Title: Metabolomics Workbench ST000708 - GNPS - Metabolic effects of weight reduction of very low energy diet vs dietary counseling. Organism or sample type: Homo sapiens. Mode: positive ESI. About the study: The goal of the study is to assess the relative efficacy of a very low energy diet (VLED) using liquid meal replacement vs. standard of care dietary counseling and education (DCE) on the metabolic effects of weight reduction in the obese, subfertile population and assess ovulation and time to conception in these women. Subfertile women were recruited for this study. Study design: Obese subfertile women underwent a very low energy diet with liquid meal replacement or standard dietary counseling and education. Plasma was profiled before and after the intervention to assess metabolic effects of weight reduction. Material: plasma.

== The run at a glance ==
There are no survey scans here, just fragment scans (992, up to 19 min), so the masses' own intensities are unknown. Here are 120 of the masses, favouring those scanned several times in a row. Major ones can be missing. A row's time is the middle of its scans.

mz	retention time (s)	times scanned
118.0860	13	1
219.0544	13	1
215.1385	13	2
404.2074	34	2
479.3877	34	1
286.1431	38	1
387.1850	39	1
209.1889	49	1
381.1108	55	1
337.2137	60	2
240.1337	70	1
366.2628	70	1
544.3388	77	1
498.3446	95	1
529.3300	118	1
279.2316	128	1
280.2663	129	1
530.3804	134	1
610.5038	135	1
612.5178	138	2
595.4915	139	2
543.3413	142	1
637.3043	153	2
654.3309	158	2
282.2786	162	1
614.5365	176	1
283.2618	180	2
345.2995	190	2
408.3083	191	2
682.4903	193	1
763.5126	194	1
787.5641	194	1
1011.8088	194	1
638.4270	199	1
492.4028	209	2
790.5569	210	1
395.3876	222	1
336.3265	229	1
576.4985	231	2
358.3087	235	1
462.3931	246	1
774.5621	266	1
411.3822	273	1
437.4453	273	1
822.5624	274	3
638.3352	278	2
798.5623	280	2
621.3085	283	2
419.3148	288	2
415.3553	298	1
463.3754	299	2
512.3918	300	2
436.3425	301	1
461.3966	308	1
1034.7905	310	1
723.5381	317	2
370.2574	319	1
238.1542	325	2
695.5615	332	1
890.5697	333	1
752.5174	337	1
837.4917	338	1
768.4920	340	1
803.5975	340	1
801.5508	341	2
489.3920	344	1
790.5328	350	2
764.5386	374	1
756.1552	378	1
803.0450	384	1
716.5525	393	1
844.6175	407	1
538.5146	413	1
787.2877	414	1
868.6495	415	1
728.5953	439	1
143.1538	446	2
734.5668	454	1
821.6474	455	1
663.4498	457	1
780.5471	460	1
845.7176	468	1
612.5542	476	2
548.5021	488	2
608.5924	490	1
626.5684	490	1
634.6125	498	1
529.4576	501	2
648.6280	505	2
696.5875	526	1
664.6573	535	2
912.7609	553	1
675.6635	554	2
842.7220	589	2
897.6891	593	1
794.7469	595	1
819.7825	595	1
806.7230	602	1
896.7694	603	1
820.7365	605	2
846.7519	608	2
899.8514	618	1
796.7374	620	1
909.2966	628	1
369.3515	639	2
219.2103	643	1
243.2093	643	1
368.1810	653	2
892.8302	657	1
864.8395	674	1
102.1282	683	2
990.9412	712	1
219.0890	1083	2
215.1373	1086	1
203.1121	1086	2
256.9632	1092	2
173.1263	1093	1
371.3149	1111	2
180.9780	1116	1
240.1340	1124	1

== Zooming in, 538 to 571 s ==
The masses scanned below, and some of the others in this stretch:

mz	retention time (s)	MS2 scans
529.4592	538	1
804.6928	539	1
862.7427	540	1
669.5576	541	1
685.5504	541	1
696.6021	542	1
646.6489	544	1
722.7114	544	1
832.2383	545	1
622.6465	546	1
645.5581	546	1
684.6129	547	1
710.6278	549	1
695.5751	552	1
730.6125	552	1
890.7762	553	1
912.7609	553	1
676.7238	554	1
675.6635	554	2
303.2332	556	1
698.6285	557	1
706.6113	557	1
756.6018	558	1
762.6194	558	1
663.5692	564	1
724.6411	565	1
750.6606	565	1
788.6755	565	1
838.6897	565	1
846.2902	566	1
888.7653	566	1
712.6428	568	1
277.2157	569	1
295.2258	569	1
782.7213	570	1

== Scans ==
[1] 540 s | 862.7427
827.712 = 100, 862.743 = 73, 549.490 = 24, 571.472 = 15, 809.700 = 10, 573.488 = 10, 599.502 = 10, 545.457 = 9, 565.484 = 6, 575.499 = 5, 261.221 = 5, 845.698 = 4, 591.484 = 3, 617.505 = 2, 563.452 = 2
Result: C53H100NO7+; most likely C53H96O7 as [M+NH4]+. No structure assigned.
Annotated peaks: m/z 261.221 C18H29O+ | m/z 545.457 C35H61O4+ | m/z 549.490 C35H65O4+ | m/z 565.484 C35H65O5+ | m/z 573.488 C37H65O4+ | m/z 809.700 C53H93O5+ | m/z 827.712 C53H95O6+ | m/z 862.743 C53H100NO7+ precursor

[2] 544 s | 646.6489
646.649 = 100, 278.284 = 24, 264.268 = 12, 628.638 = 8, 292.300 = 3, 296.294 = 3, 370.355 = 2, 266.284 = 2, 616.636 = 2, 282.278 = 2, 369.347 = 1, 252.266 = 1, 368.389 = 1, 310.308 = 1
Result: The ion is C43H84NO2+. Class: Sphingolipids.
Annotated peaks: m/z 264.268 C18H34N+ | m/z 266.284 C18H36N+ | m/z 278.284 C19H36N+ | m/z 282.278 C18H36NO+ | m/z 292.300 C20H38N+ | m/z 296.294 C19H38NO+ | m/z 616.636 C42H82NO+ | m/z 628.638 C43H82NO+ | m/z 646.649 C43H84NO2+ precursor

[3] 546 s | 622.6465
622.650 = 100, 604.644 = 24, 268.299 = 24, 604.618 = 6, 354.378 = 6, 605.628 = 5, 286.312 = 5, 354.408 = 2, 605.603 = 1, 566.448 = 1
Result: The ion is C41H84NO2+. A better scan would help confirm this.

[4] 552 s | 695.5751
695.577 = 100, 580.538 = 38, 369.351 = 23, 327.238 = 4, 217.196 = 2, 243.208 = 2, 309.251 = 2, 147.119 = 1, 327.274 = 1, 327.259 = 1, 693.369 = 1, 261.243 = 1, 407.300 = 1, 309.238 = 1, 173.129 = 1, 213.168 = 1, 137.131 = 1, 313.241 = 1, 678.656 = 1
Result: Best ion formula, uncertain: C47H76NaO2+. A better scan would help confirm this.

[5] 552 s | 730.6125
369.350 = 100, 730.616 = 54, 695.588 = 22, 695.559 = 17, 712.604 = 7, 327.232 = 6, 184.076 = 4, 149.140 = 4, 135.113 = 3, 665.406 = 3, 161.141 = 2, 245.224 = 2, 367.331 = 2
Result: A weak lead: CE 22:6;O, C49H76O3, [M+NH4]+. A better scan would help confirm this.
Annotated peaks: m/z 327.232 C22H31O2+ | m/z 369.350 C27H45+ | m/z 712.604 C49H78NO2+ | m/z 730.616 C49H80NO3+ precursor

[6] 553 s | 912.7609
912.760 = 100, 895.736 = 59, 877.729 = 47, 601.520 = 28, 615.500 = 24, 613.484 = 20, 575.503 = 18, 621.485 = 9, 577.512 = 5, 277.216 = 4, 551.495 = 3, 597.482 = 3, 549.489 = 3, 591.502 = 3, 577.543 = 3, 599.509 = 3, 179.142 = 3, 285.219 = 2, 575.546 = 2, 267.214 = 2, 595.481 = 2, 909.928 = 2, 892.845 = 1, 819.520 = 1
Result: Best ion formula, uncertain: C57H102NO7+.
Annotated peaks: m/z 179.142 C12H19O+ | m/z 277.216 C18H29O2+ | m/z 549.489 C35H65O4+ | m/z 575.503 C37H67O4+ | m/z 601.520 C39H69O4+ | m/z 613.484 C39H65O5+ | m/z 615.500 C39H67O5+ | m/z 877.729 C57H97O6+ | m/z 895.736 C57H99O7+ | m/z 912.760 C57H102NO7+ precursor

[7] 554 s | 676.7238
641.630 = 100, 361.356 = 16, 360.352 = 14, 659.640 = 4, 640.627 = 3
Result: Likely inorganic or metal-containing ion.

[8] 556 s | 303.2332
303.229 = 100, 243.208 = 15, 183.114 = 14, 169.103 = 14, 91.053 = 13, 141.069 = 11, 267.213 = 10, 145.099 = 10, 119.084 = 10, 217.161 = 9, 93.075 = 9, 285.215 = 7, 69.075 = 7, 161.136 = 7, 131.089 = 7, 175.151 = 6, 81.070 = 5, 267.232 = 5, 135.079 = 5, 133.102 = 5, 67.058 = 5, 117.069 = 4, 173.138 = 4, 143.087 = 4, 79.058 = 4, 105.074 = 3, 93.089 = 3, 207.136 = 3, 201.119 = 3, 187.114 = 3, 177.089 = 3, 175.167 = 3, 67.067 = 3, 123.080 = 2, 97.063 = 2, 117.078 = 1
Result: Losses from the precursor: 2 H2O to 267.213. Small ions: 133.102 C10H13+, 81.070 C6H9+.

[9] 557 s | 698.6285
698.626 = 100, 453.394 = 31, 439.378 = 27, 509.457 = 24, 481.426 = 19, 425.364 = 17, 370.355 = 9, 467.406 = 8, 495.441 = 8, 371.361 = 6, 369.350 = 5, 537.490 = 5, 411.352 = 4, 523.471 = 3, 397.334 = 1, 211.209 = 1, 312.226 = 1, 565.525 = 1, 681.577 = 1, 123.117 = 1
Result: [M+NH4]+ of TG 39:0, C42H80O6 (rule-based lipid annotation). Only the total of carbons and double bonds is known.
Annotated peaks: m/z 369.350 C27H45+ | m/z 425.364 C26H49O4+ | m/z 439.378 C27H51O4+ | m/z 453.394 C28H53O4+ | m/z 481.426 C30H57O4+ | m/z 495.441 C31H59O4+ | m/z 509.457 C32H61O4+ | m/z 523.471 C33H63O4+ | m/z 537.490 C34H65O4+ | m/z 698.626 C42H84NO6+ precursor

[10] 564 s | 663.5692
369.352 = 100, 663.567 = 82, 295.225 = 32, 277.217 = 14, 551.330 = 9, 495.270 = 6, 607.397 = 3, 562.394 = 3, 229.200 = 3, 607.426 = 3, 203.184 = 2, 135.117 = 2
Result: The ion is C45H75O3+. This ion alone may not settle the call.
Annotated peaks: m/z 277.217 C18H29O2+ | m/z 295.225 C18H31O3+ | m/z 369.352 C27H45+ | m/z 663.567 C45H75O3+ precursor

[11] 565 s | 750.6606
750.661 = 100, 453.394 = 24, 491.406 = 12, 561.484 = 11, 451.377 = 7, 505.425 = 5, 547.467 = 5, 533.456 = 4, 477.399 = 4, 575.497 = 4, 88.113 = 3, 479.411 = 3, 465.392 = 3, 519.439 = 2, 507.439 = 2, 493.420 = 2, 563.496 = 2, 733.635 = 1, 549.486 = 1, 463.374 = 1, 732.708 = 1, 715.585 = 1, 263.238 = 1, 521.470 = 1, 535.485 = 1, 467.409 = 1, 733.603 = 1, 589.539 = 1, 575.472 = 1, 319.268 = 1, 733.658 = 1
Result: The ion is C46H88NO6+. A better scan would help confirm this.
Annotated peaks: m/z 451.377 C28H51O4+ | m/z 453.394 C28H53O4+ | m/z 465.392 C29H53O4+ | m/z 479.411 C30H55O4+ | m/z 505.425 C32H57O4+ | m/z 507.439 C32H59O4+ | m/z 519.439 C33H59O4+ | m/z 533.456 C34H61O4+ | m/z 549.486 C35H65O4+ | m/z 561.484 C36H65O4+ | m/z 733.635 C46H85O6+ | m/z 750.661 C46H88NO6+ precursor

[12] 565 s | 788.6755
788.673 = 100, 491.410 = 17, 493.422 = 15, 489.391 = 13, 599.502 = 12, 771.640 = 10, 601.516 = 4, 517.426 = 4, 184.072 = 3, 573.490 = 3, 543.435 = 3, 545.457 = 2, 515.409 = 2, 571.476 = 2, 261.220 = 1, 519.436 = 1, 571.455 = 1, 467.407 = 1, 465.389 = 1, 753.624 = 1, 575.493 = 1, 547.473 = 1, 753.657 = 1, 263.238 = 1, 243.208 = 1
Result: The ion is C49H90NO6+.
Annotated peaks: m/z 261.220 C18H29O+ | m/z 467.407 C29H55O4+ | m/z 489.391 C31H53O4+ | m/z 491.410 C31H55O4+ | m/z 493.422 C31H57O4+ | m/z 515.409 C33H55O4+ | m/z 517.426 C33H57O4+ | m/z 545.457 C35H61O4+ | m/z 573.490 C37H65O4+ | m/z 599.502 C39H67O4+ | m/z 601.516 C39H69O4+ | m/z 788.673 C49H90NO6+ precursor

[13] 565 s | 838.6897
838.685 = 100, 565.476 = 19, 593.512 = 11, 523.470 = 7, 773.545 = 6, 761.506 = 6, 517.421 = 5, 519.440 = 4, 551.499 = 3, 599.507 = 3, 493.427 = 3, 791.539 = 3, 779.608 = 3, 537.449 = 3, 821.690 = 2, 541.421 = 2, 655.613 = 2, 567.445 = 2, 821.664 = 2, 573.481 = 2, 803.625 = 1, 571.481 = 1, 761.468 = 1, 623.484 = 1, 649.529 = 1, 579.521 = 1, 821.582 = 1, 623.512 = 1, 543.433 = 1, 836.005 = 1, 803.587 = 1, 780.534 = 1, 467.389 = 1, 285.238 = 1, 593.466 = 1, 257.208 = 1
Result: The ion is C53H92NO6+. A better scan would help confirm this.

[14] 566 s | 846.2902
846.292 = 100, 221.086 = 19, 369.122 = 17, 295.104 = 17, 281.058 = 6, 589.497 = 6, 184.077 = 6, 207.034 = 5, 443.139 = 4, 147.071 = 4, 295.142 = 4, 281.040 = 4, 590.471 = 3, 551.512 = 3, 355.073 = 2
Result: Likely siloxane background ion. A better scan would help confirm this.

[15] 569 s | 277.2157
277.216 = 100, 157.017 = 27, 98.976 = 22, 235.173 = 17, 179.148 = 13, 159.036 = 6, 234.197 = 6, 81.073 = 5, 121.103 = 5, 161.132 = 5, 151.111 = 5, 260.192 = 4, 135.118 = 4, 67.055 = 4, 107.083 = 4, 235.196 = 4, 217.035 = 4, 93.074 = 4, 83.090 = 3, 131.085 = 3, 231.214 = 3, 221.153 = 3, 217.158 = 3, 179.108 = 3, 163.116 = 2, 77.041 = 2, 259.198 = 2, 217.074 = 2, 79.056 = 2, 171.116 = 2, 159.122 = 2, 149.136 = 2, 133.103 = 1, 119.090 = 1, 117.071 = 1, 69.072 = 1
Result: Best ion formula, uncertain: C18H29O2+.

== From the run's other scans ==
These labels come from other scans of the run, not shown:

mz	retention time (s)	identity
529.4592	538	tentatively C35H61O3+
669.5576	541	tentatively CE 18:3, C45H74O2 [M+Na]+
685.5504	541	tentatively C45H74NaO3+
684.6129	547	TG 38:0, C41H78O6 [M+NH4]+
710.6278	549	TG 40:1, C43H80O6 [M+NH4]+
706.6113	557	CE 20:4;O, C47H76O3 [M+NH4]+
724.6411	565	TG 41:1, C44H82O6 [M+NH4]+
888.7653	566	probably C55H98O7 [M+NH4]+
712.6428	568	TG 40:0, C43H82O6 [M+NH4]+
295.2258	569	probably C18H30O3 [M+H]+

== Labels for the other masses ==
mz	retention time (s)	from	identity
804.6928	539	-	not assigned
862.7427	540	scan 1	probably C53H96O7 [M+NH4]+
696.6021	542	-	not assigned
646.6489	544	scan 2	C43H84NO2+
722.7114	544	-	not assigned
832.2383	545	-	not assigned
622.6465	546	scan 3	probably C41H84NO2+
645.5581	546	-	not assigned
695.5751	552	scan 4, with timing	tentatively C47H76NaO2+, though it may just be [M+H-H2O]+ of the molecule that gives 730.6125 (tentatively CE 22:6;O)
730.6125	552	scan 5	tentatively CE 22:6;O, C49H76O3 [M+NH4]+
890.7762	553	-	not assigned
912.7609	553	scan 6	tentatively C57H102NO7+
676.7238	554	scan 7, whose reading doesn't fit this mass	not assigned
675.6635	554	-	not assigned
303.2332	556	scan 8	not assigned
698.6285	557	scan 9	TG 39:0, C42H80O6 [M+NH4]+
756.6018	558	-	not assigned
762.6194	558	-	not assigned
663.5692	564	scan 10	probably C45H75O3+
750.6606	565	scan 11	probably C46H88NO6+
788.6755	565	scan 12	C49H90NO6+
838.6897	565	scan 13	probably C53H92NO6+
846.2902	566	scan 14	probably a siloxane background ion
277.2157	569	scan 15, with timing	probably [M+H-H2O]+ of the molecule that gives 295.2258 (C18H30O3)
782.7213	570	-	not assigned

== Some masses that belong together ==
- At 569 s, 2 masses probably come from one molecule, C18H30O3: 295.2258 [M+H]+ and 277.2157 [M+H-H2O]+.